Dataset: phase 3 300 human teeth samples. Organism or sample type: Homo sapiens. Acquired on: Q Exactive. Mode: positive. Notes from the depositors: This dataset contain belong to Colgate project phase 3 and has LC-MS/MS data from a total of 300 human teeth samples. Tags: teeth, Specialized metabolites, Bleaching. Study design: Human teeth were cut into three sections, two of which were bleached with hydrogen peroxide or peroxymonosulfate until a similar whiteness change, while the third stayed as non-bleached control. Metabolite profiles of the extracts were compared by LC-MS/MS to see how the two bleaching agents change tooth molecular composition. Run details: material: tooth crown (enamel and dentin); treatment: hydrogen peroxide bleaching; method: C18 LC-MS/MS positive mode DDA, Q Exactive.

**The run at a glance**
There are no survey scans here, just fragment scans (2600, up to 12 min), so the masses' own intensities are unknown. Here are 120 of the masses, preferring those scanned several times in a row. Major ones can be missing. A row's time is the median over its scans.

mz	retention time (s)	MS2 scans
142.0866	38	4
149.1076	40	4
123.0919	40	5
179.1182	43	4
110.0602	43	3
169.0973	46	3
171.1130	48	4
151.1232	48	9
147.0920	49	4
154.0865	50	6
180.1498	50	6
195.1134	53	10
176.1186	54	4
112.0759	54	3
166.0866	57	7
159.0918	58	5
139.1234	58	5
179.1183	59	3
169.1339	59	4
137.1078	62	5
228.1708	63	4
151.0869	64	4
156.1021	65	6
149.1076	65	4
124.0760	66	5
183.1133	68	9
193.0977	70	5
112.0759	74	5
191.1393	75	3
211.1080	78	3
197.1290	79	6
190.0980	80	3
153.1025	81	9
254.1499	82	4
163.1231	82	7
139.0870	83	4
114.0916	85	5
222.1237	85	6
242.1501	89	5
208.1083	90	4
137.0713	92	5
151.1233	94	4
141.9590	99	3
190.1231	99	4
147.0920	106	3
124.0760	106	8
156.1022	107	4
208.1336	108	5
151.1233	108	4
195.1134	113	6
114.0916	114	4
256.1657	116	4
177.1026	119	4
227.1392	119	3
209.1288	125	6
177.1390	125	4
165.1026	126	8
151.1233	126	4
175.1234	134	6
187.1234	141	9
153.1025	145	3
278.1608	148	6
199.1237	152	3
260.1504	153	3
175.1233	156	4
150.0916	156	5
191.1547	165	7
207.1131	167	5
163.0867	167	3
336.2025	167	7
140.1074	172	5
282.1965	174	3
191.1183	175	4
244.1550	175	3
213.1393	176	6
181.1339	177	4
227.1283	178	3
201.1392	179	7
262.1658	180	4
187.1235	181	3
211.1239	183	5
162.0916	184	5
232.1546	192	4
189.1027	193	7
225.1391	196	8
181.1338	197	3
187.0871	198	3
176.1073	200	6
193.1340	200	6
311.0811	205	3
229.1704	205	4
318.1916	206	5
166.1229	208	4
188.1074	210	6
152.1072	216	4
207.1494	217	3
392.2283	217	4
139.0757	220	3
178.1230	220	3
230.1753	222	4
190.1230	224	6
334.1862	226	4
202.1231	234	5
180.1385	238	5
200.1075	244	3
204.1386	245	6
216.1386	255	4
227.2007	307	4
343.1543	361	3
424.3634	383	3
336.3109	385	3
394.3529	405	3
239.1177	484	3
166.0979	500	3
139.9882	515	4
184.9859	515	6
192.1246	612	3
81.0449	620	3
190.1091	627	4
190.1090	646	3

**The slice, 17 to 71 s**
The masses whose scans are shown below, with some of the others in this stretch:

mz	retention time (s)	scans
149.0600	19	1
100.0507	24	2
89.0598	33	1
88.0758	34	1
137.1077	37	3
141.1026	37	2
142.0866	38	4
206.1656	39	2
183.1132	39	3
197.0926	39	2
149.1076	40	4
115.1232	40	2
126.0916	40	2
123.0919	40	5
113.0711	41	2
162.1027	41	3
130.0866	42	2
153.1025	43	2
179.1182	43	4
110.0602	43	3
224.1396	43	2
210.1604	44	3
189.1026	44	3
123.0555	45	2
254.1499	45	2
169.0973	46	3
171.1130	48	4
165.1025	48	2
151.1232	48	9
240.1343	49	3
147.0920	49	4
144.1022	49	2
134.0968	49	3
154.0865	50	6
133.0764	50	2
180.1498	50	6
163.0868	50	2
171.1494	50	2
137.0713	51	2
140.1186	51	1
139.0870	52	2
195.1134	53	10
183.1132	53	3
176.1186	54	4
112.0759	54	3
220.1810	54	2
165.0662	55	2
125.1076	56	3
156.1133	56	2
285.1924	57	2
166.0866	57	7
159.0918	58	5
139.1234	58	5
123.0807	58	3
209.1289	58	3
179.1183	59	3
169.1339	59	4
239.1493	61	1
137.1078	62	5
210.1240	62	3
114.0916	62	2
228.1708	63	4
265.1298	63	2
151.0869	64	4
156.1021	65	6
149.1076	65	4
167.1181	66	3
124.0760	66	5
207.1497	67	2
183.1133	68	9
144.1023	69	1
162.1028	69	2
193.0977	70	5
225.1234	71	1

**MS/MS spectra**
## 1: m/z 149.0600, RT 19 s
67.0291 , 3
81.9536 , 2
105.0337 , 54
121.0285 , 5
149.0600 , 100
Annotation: Ion C9H9O2+, likely [M+H]+ of C9H8O2; structure open. Confidence 0.89.
Peak formulas, by exact mass: m/z 105.0337 C7H5O+ (loss of C2H4O); m/z 121.0285 C7H5O2+ (loss of C2H4); m/z 149.0600 C9H9O2+ precursor
Candidates for C9H8O2 [M+H]+, with the chance of each: Vinyl benzoate, C=COC(=O)c1ccccc1 (0.25); 2,3-dihydrocyclohepta[b][1,4]dioxine, C1=CC=CC2=C(C=1)OCCO2 (0.05); something else (0.70)

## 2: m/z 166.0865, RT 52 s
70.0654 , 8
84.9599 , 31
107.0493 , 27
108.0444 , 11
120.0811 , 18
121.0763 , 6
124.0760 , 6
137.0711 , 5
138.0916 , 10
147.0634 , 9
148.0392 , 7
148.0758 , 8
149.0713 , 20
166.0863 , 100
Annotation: Composition C9H12NO2+; not identified further. Possibly formed in the source.

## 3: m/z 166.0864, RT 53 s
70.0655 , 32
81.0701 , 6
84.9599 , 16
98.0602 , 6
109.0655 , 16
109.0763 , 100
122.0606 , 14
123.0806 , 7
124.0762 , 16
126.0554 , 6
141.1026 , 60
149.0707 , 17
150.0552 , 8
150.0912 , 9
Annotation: Ion formula probably C9H12NO2+. Possibly formed in the source. Much of the strong signal is not assigned to this ion.

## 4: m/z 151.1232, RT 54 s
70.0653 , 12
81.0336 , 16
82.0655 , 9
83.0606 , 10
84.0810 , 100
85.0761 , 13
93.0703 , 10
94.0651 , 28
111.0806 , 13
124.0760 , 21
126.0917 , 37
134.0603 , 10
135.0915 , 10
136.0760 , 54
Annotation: Ion formula probably C9H15N2+. Confidence 0.73.
Peak formulas, by exact mass: m/z 70.0653 C4H8N+ (loss of C5H7N); m/z 82.0655 C5H8N+ (loss of C4H7N); m/z 83.0606 C4H7N2+ (loss of C5H8); m/z 84.0810 C5H10N+ (loss of C4H5N); m/z 85.0761 C4H9N2+ (loss of C5H6); m/z 93.0703 C7H9+ (loss of C2H6N2); m/z 94.0651 C6H8N+ (loss of C3H7N); m/z 135.0915 C8H11N2+ (loss of CH4)

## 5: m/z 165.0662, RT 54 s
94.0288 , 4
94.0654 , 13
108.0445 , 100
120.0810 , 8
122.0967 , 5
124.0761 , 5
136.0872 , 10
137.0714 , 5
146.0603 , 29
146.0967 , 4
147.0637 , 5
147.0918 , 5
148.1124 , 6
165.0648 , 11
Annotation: Ion C8H9N2O2+, likely [M+H]+ of C8H8N2O2; structure open. Confidence 0.75.
Peak formulas, by exact mass: m/z 94.0288 C5H4NO+ (loss of C3H5NO); m/z 94.0654 C6H8N+ (loss of C2HNO2); m/z 108.0445 C6H6NO+ (loss of C2H3NO); m/z 137.0714 C7H9N2O+ (loss of CO); m/z 165.0648 C8H9N2O2+ precursor

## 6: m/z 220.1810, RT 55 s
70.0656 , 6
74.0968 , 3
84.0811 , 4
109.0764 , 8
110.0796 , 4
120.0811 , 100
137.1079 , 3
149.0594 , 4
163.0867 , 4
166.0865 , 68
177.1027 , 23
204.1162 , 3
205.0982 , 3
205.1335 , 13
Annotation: Ion formula probably C13H22N3+. Much of the strong signal is not assigned to this ion.

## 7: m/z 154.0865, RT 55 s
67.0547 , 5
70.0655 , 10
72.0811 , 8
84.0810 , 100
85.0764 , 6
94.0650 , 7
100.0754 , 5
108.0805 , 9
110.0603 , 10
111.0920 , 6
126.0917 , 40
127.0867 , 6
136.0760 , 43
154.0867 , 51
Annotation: Composition C8H12NO2+; not identified further. Confidence 1.00.
Peak formulas, by exact mass: m/z 67.0547 C5H7+ (loss of C3H5NO2); m/z 70.0655 C4H8N+ (loss of C4H4O2); m/z 72.0811 C4H10N+ (loss of C4H2O2); m/z 84.0810 C5H10N+ (loss of C3H2O2); m/z 94.0650 C6H8N+ (loss of C2H4O2); m/z 100.0754 C5H10NO+ (loss of C3H2O); m/z 108.0805 C7H10N+ (loss of CH2O2); m/z 110.0603 C6H8NO+ (loss of C2H4O); m/z 126.0917 C7H12NO+ (loss of CO); m/z 136.0760 C8H10NO+ (loss of H2O); m/z 154.0867 C8H12NO2+ precursor

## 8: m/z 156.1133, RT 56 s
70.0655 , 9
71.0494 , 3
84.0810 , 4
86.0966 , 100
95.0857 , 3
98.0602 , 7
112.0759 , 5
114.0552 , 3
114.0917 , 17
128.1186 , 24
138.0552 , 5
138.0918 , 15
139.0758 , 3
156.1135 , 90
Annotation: Ion C7H14N3O+, likely [M+H]+ of C7H13N3O; structure open. Confidence 0.95.
Peak formulas, by exact mass: m/z 70.0655 C4H8N+ (loss of C3H6N2O); m/z 84.0810 C5H10N+ (loss of C2H4N2O); m/z 86.0966 C5H12N+ (loss of C2H2N2O); m/z 98.0602 C5H8NO+ (loss of C2H6N2); m/z 112.0759 C6H10NO+ (loss of CH4N2); m/z 114.0917 C6H12NO+ (loss of CH2N2); m/z 128.1186 C6H14N3+ (loss of CO); m/z 156.1135 C7H14N3O+ precursor
Candidates for C7H13N3O [M+H]+, with the chance of each: 2-amino-4-(2-methylpropyl)-1,4-dihydroimidazol-5-one, CC(C)CC1N=C(N)NC1=O (0.23); 2-amino-4-butyl-1,4-dihydroimidazol-5-one, CCCCC1N=C(N)NC1=O (0.08); 4-imino-5-(2-methylpropyl)imidazolidin-2-one, CC(C)CC1NC(=O)NC1=N (0.04); something else (0.65)

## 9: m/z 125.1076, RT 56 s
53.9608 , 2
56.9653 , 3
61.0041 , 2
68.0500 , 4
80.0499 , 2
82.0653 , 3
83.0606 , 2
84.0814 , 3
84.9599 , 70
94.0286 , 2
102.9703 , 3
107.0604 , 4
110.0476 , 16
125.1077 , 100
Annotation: Ion formula probably C7H13N2+. This scan alone may not settle the call.

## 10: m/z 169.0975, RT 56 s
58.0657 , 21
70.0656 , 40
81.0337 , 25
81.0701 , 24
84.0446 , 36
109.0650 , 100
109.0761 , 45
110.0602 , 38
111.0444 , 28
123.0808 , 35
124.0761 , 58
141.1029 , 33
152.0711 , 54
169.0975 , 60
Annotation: Ion C8H13N2O2+, likely [M+H]+ of C8H12N2O2; structure open. Confidence 0.84.
Peak formulas, by exact mass: m/z 58.0657 C3H8N+; m/z 70.0656 C4H8N+ (loss of C4H5NO2); m/z 81.0337 C5H5O+ (loss of C3H8N2O); m/z 81.0701 C6H9+ (loss of C2H4N2O2); m/z 84.0446 C4H6NO+ (loss of C4H7NO); m/z 109.0650 C7H9O+ (loss of CH4N2O); m/z 109.0761 C6H9N2+ (loss of C2H4O2); m/z 110.0602 C6H8NO+ (loss of C2H5NO); m/z 111.0444 C6H7O2+ (loss of C2H6N2); m/z 124.0761 C7H10NO+ (loss of CH3NO); m/z 141.1029 C7H13N2O+ (loss of CO); m/z 152.0711 C8H10NO2+ (loss of NH3); m/z 169.0975 C8H13N2O2+ precursor
Candidates for C8H12N2O2 [M+H]+, with the chance of each: Cyclo(-Ala-Pro), CC1N=C(O)C2CCCN2C1=O (0.16); something else (0.84)

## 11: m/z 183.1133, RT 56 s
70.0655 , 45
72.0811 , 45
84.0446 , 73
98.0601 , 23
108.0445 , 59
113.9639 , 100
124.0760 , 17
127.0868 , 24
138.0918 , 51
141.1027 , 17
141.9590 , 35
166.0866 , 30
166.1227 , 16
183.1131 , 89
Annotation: Composition C9H15N2O2+; not identified further. This scan alone may not settle the call. Confidence 0.96.
Peak formulas, by exact mass: m/z 70.0655 C4H8N+; m/z 72.0811 C4H10N+; m/z 84.0446 C4H6NO+ (loss of C5H9NO); m/z 98.0601 C5H8NO+ (loss of C4H7NO); m/z 108.0445 C6H6NO+ (loss of C3H9NO); m/z 124.0760 C7H10NO+ (loss of C2H5NO); m/z 127.0868 C6H11N2O+ (loss of C3H4O); m/z 138.0918 C8H12NO+ (loss of CH3NO); m/z 141.1027 C7H13N2O+ (loss of C2H2O); m/z 166.0866 C9H12NO2+ (loss of NH3); m/z 183.1131 C9H15N2O2+ precursor

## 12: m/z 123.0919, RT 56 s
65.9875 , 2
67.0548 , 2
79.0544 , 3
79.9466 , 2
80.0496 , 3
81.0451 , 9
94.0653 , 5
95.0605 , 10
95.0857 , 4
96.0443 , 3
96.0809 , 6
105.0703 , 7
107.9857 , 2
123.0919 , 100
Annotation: Composition C7H11N2+; not identified further. Confidence 0.99.
Peak formulas, by exact mass: m/z 67.0548 C5H7+ (loss of C2H4N2); m/z 79.0544 C6H7+ (loss of CH4N2); m/z 80.0496 C5H6N+ (loss of C2H5N); m/z 81.0451 C4H5N2+ (loss of C3H6); m/z 94.0653 C6H8N+ (loss of CH3N); m/z 95.0605 C5H7N2+ (loss of C2H4); m/z 96.0809 C6H10N+ (loss of HCN); m/z 123.0919 C7H11N2+ precursor

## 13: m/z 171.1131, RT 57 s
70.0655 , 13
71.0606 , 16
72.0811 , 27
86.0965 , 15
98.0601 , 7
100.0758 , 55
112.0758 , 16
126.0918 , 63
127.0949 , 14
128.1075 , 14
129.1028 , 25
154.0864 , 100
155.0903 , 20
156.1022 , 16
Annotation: Composition C8H15N2O2+; not identified further. Confidence 1.00.
Peak formulas, by exact mass: m/z 70.0655 C4H8N+; m/z 71.0606 C3H7N2+; m/z 72.0811 C4H10N+ (loss of C4H5NO2); m/z 86.0965 C5H12N+ (loss of C3H3NO2); m/z 98.0601 C5H8NO+ (loss of C3H7NO); m/z 100.0758 C5H10NO+ (loss of C3H5NO); m/z 112.0758 C6H10NO+ (loss of C2H5NO); m/z 126.0918 C7H12NO+ (loss of CH3NO); m/z 128.1075 C7H14NO+ (loss of HNCO); m/z 129.1028 C6H13N2O+ (loss of C2H2O); m/z 154.0864 C8H12NO2+ (loss of NH3)

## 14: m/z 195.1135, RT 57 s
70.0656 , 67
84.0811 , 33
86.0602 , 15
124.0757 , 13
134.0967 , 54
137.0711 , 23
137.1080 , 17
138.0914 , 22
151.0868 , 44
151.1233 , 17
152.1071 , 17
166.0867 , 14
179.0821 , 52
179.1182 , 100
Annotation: Ion C10H15N2O2+, likely [M+H]+ of C10H14N2O2; structure open. This scan alone may not settle the call. Confidence 0.72.
Peak formulas, by exact mass: m/z 70.0656 C4H8N+; m/z 84.0811 C5H10N+; m/z 86.0602 C4H8NO+; m/z 124.0757 C7H10NO+ (loss of C3H5NO); m/z 134.0967 C9H12N+ (loss of CH3NO2); m/z 137.0711 C7H9N2O+ (loss of C3H6O); m/z 137.1080 C8H13N2+ (loss of C2H2O2); m/z 138.0914 C8H12NO+ (loss of C2H3NO); m/z 151.0868 C8H11N2O+ (loss of C2H4O); m/z 151.1233 C9H15N2+ (loss of CO2); m/z 152.1071 C9H14NO+ (loss of HNCO); m/z 166.0867 C9H12NO2+ (loss of CH3N); m/z 179.0821 C9H11N2O2+ (loss of CH4)
Candidates for C10H14N2O2 [M+H]+, with the chance of each: O=C1C2CCCN2C(=O)C2CCCN12 (0.24); something else (0.76)

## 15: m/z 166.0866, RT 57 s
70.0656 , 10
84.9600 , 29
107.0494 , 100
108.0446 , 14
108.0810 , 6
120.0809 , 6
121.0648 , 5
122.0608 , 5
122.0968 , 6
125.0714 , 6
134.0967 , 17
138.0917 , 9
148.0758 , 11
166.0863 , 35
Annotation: Composition C9H12NO2+; not identified further. Confidence 1.00.
Peak formulas, by exact mass: m/z 70.0656 C4H8N+ (loss of C5H4O2); m/z 107.0494 C7H7O+ (loss of C2H5NO); m/z 108.0446 C6H6NO+ (loss of C3H6O); m/z 108.0810 C7H10N+ (loss of C2H2O2); m/z 120.0809 C8H10N+ (loss of CH2O2); m/z 121.0648 C8H9O+ (loss of CH3NO); m/z 122.0608 C7H8NO+ (loss of C2H4O); m/z 122.0968 C8H12N+ (loss of CO2); m/z 138.0917 C8H12NO+ (loss of CO); m/z 148.0758 C9H10NO+ (loss of H2O); m/z 166.0863 C9H12NO2+ precursor

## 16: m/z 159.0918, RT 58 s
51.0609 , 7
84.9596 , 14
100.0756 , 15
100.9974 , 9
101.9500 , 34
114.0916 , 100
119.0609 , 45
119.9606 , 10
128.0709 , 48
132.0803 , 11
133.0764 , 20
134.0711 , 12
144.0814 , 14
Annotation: Ion formula probably C10H11N2+. This scan alone may not settle the call. Much of the strong signal is not assigned to this ion.

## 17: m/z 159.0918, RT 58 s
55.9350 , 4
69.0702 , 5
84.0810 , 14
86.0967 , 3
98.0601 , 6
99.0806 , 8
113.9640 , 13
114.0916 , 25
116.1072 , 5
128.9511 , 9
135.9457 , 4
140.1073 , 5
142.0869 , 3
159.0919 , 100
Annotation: Ion formula probably C10H11N2+. This scan alone may not settle the call.

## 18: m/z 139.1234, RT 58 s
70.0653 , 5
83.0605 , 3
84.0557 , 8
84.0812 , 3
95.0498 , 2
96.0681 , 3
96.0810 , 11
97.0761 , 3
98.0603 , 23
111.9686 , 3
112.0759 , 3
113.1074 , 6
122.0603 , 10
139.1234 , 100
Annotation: Ion formula probably C8H15N2+. This scan alone may not settle the call.

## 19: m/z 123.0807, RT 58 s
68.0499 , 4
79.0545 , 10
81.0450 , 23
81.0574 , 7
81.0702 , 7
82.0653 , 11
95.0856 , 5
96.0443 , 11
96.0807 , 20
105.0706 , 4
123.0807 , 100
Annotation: Composition C8H11O+; not identified further. This scan alone may not settle the call.

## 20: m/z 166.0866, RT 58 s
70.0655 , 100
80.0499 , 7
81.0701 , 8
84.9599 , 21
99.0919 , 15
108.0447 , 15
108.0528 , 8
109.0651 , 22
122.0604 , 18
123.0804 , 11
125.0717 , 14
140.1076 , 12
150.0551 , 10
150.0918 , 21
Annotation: Composition C9H12NO2+; not identified further. Confidence 0.99.
Peak formulas, by exact mass: m/z 70.0655 C4H8N+ (loss of C5H4O2); m/z 80.0499 C5H6N+ (loss of C4H6O2); m/z 81.0701 C6H9+ (loss of C3H3NO2); m/z 108.0447 C6H6NO+ (loss of C3H6O); m/z 109.0651 C7H9O+ (loss of C2H3NO); m/z 122.0604 C7H8NO+ (loss of C2H4O); m/z 123.0804 C8H11O+ (loss of HNCO); m/z 150.0551 C8H8NO2+ (loss of CH4)

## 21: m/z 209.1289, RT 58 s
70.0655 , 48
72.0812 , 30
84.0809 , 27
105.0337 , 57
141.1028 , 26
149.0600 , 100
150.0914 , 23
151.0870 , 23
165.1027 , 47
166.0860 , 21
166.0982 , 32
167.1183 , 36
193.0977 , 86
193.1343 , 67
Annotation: Ion formula probably C11H17N2O2+. This scan alone may not settle the call. Confidence 0.89.
Peak formulas, by exact mass: m/z 70.0655 C4H8N+; m/z 72.0812 C4H10N+; m/z 84.0809 C5H10N+; m/z 105.0337 C7H5O+; m/z 141.1028 C7H13N2O+ (loss of C4H4O); m/z 149.0600 C9H9O2+ (loss of C2H8N2); m/z 150.0914 C9H12NO+ (loss of C2H5NO); m/z 151.0870 C8H11N2O+ (loss of C3H6O); m/z 165.1027 C9H13N2O+ (loss of C2H4O); m/z 166.0860 C9H12NO2+ (loss of C2H5N); m/z 166.0982 C10H14O2+•; m/z 167.1183 C9H15N2O+ (loss of C2H2O); m/z 193.0977 C10H13N2O2+ (loss of CH4)

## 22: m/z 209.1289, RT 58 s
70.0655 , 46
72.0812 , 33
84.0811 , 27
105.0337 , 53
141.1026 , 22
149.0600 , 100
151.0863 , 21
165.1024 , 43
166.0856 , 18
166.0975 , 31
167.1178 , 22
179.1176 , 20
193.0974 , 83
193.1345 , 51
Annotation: Ion formula probably C11H17N2O2+. This scan alone may not settle the call. Confidence 0.89.
Peak formulas, by exact mass: m/z 70.0655 C4H8N+; m/z 72.0812 C4H10N+; m/z 84.0811 C5H10N+; m/z 105.0337 C7H5O+; m/z 141.1026 C7H13N2O+ (loss of C4H4O); m/z 149.0600 C9H9O2+ (loss of C2H8N2); m/z 151.0863 C8H11N2O+ (loss of C3H6O); m/z 165.1024 C9H13N2O+ (loss of C2H4O); m/z 167.1178 C9H15N2O+ (loss of C2H2O); m/z 179.1176 C10H15N2O+ (loss of CH2O); m/z 193.0974 C10H13N2O2+ (loss of CH4)

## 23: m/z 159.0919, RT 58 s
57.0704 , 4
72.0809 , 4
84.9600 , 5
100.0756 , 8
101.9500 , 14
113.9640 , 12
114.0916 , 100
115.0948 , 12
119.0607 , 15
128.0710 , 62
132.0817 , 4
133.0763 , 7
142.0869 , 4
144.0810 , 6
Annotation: Ion formula probably C10H11N2+. This scan alone may not settle the call. Much of the strong signal is not assigned to this ion.

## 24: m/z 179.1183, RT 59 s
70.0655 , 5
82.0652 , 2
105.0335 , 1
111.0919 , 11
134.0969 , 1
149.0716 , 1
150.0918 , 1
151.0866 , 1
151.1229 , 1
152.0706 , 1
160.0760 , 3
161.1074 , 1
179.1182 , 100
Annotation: Composition C10H15N2O+; not identified further. Confidence 0.99.
Peak formulas, by exact mass: m/z 70.0655 C4H8N+; m/z 82.0652 C5H8N+ (loss of C5H7NO); m/z 105.0335 C7H5O+ (loss of C3H10N2); m/z 111.0919 C6H11N2+ (loss of C4H4O); m/z 134.0969 C9H12N+ (loss of CH3NO); m/z 149.0716 C8H9N2O+ (loss of C2H6); m/z 150.0918 C9H12NO+ (loss of CH3N); m/z 151.0866 C8H11N2O+ (loss of C2H4); m/z 151.1229 C9H15N2+ (loss of CO); m/z 161.1074 C10H13N2+ (loss of H2O); m/z 179.1182 C10H15N2O+ precursor

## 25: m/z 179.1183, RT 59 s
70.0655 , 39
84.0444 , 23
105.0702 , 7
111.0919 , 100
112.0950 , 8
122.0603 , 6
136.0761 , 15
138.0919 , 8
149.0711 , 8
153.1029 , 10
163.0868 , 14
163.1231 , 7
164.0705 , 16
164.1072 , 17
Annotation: Composition C10H15N2O+; not identified further. Confidence 0.94.
Peak formulas, by exact mass: m/z 70.0655 C4H8N+; m/z 84.0444 C4H6NO+ (loss of C6H9N); m/z 105.0702 C8H9+ (loss of C2H6N2O); m/z 111.0919 C6H11N2+ (loss of C4H4O); m/z 122.0603 C7H8NO+ (loss of C3H7N); m/z 136.0761 C8H10NO+ (loss of C2H5N); m/z 138.0919 C8H12NO+ (loss of C2H3N); m/z 149.0711 C8H9N2O+ (loss of C2H6); m/z 153.1029 C8H13N2O+ (loss of C2H2); m/z 163.0868 C9H11N2O+ (loss of CH4)

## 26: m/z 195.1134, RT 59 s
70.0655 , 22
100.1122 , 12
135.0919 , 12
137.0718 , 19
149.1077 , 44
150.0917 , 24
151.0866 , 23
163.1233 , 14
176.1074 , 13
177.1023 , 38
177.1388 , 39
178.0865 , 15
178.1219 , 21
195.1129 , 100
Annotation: Composition C10H15N2O2+; not identified further. Confidence 0.91.
Peak formulas, by exact mass: m/z 70.0655 C4H8N+; m/z 135.0919 C8H11N2+ (loss of C2H4O2); m/z 137.0718 C7H9N2O+ (loss of C3H6O); m/z 149.1077 C9H13N2+ (loss of CH2O2); m/z 150.0917 C9H12NO+ (loss of CH3NO); m/z 151.0866 C8H11N2O+ (loss of C2H4O); m/z 177.1023 C10H13N2O+ (loss of H2O); m/z 178.0865 C10H12NO2+ (loss of NH3); m/z 195.1129 C10H15N2O2+ precursor

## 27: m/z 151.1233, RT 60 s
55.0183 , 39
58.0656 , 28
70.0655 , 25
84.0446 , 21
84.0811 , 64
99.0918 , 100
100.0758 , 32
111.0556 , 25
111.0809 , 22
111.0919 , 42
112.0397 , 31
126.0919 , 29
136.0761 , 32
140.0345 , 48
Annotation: Composition C9H15N2+; not identified further. Much of the strong signal is not assigned to this ion.

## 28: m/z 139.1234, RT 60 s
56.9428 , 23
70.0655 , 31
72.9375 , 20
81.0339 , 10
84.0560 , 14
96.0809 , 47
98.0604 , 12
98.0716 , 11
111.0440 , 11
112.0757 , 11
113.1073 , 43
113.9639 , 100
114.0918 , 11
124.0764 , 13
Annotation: Ion formula probably C8H15N2+. This scan alone may not settle the call. Much of the strong signal is not assigned to this ion.

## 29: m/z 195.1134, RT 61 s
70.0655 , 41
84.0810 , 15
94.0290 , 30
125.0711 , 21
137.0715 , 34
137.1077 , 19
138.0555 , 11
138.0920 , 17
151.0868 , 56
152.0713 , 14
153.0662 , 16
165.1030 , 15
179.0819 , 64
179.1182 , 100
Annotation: Ion C10H15N2O2+, likely [M+H]+ of C10H14N2O2; structure open. This scan alone may not settle the call. Confidence 0.73.
Peak formulas, by exact mass: m/z 70.0655 C4H8N+; m/z 84.0810 C5H10N+; m/z 94.0290 C5H4NO+; m/z 125.0711 C6H9N2O+ (loss of C4H6O); m/z 137.0715 C7H9N2O+ (loss of C3H6O); m/z 137.1077 C8H13N2+ (loss of C2H2O2); m/z 138.0555 C7H8NO2+ (loss of C3H7N); m/z 138.0920 C8H12NO+ (loss of C2H3NO); m/z 151.0868 C8H11N2O+ (loss of C2H4O); m/z 152.0713 C8H10NO2+ (loss of C2H5N); m/z 153.0662 C7H9N2O2+ (loss of C3H6); m/z 165.1030 C9H13N2O+ (loss of CH2O); m/z 179.0819 C9H11N2O2+ (loss of CH4)

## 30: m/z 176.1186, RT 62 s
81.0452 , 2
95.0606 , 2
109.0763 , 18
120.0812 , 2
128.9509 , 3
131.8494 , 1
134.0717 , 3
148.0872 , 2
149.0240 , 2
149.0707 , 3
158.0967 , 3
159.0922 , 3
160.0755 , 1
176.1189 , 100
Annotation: Ion formula probably C10H14N3+. Confidence 0.89.
Peak formulas, by exact mass: m/z 81.0452 C4H5N2+ (loss of C6H9N); m/z 95.0606 C5H7N2+ (loss of C5H7N); m/z 109.0763 C6H9N2+ (loss of C4H5N); m/z 120.0812 C8H10N+ (loss of C2H4N2); m/z 134.0717 C7H8N3+ (loss of C3H6); m/z 148.0872 C8H10N3+ (loss of C2H4); m/z 159.0922 C10H11N2+ (loss of NH3); m/z 176.1189 C10H14N3+ precursor

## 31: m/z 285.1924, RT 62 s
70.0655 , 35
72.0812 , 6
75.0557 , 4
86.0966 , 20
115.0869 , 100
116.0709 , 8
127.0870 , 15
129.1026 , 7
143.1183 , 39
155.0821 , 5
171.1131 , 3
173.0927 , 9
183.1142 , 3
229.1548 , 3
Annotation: Ion formula probably C13H25N4O3+. Confidence 0.55.
Peak formulas, by exact mass: m/z 70.0655 C4H8N+; m/z 72.0812 C4H10N+; m/z 86.0966 C5H12N+; m/z 115.0869 C5H11N2O+; m/z 116.0709 C5H10NO2+; m/z 127.0870 C6H11N2O+; m/z 129.1026 C6H13N2O+; m/z 143.1183 C7H15N2O+; m/z 155.0821 C7H11N2O2+; m/z 173.0927 C7H13N2O3+

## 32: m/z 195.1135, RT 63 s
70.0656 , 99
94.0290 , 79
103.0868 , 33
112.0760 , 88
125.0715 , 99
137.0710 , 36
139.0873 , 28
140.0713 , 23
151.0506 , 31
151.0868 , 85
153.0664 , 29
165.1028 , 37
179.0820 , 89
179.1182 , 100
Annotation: Ion C10H15N2O2+, likely [M+H]+ of C10H14N2O2; structure open. This scan alone may not settle the call. Confidence 0.72.
Peak formulas, by exact mass: m/z 70.0656 C4H8N+; m/z 94.0290 C5H4NO+; m/z 103.0868 C4H11N2O+ (loss of C6H4O); m/z 112.0760 C6H10NO+ (loss of C4H5NO); m/z 125.0715 C6H9N2O+ (loss of C4H6O); m/z 137.0710 C7H9N2O+ (loss of C3H6O); m/z 139.0873 C7H11N2O+ (loss of C3H4O); m/z 140.0713 C7H10NO2+ (loss of C3H5N); m/z 151.0506 C7H7N2O2+ (loss of C3H8); m/z 151.0868 C8H11N2O+ (loss of C2H4O); m/z 153.0664 C7H9N2O2+ (loss of C3H6); m/z 165.1028 C9H13N2O+ (loss of CH2O); m/z 179.0820 C9H11N2O2+ (loss of CH4)

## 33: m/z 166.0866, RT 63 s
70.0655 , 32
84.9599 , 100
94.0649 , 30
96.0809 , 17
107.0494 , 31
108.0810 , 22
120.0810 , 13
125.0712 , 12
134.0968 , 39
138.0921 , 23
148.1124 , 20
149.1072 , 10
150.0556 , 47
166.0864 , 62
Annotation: Composition C9H12NO2+; not identified further. Confidence 1.00.
Peak formulas, by exact mass: m/z 70.0655 C4H8N+ (loss of C5H4O2); m/z 94.0649 C6H8N+ (loss of C3H4O2); m/z 96.0809 C6H10N+ (loss of C3H2O2); m/z 107.0494 C7H7O+ (loss of C2H5NO); m/z 108.0810 C7H10N+ (loss of C2H2O2); m/z 120.0810 C8H10N+ (loss of CH2O2); m/z 138.0921 C8H12NO+ (loss of CO); m/z 150.0556 C8H8NO2+ (loss of CH4); m/z 166.0864 C9H12NO2+ precursor

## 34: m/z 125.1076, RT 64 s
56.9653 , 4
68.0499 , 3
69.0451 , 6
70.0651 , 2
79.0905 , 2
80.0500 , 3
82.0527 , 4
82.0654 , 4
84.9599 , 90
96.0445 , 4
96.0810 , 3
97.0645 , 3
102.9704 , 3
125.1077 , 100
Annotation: Ion formula probably C7H13N2+. This ion alone may not settle the call.

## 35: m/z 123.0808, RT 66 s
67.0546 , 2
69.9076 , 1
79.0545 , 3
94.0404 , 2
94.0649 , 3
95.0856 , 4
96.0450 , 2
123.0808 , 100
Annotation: Ion formula probably C8H11O+. Confidence 0.81.
Peak formulas, by exact mass: m/z 67.0546 C5H7+ (loss of C3H4O); m/z 79.0545 C6H7+ (loss of C2H4O); m/z 95.0856 C7H11+ (loss of CO); m/z 123.0808 C8H11O+ precursor

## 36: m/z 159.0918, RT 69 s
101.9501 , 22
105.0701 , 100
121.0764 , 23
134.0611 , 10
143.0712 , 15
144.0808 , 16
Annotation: Composition C10H11N2+; not identified further. Confidence 0.96.
Peak formulas, by exact mass: m/z 105.0701 C8H9+ (loss of C2H2N2); m/z 121.0764 C7H9N2+ (loss of C3H2)

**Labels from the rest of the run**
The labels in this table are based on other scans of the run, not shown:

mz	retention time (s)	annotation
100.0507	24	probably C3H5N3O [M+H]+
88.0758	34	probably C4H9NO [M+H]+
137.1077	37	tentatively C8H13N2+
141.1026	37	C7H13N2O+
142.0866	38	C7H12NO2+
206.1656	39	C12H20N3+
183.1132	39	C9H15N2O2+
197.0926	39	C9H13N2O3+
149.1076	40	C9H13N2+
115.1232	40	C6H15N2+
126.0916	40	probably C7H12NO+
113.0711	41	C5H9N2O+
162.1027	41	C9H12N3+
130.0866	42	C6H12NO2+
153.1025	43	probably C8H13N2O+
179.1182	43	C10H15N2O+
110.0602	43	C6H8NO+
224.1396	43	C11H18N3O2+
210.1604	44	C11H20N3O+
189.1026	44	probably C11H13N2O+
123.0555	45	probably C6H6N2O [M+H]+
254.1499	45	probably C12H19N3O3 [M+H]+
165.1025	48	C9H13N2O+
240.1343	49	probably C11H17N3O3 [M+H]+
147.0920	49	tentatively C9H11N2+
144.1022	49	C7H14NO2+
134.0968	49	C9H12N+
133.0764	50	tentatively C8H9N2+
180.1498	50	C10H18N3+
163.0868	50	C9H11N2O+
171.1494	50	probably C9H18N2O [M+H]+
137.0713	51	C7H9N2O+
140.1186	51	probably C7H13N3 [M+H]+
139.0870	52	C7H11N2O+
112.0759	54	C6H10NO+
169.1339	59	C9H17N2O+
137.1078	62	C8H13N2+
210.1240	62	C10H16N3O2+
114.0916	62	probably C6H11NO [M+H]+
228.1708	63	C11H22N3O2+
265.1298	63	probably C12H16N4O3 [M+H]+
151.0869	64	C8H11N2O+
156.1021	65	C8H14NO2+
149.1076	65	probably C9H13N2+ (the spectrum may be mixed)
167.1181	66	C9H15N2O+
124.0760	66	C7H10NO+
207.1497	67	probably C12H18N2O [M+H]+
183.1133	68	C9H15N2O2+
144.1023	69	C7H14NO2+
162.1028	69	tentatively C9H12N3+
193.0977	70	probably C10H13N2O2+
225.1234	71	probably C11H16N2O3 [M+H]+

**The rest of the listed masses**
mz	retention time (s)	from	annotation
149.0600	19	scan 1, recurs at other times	probably C9H8O2 [M+H]+ (perhaps background, or a peak's tail)
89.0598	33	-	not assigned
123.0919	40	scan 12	C7H11N2+
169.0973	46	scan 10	probably C8H12N2O2 [M+H]+
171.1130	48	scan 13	C8H15N2O2+
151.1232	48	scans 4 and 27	tentatively C9H15N2+
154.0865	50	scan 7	C8H12NO2+
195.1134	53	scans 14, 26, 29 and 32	probably C10H14N2O2 [M+H]+
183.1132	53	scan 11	probably C9H15N2O2+
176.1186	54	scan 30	tentatively C10H14N3+
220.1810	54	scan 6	tentatively C13H22N3+ (the spectrum may be mixed)
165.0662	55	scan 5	probably C8H8N2O2 [M+H]+
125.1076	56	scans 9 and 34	tentatively C7H13N2+
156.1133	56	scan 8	probably C7H13N3O [M+H]+
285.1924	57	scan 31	tentatively C13H25N4O3+
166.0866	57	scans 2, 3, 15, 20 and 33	probably C9H12NO2+
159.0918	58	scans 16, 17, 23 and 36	tentatively C10H11N2+ (the spectrum may be mixed)
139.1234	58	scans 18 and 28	tentatively C8H15N2+
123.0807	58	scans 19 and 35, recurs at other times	probably C8H11O+ (perhaps background, or a peak's tail)
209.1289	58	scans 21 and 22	tentatively C11H17N2O2+
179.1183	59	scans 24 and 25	C10H15N2O+
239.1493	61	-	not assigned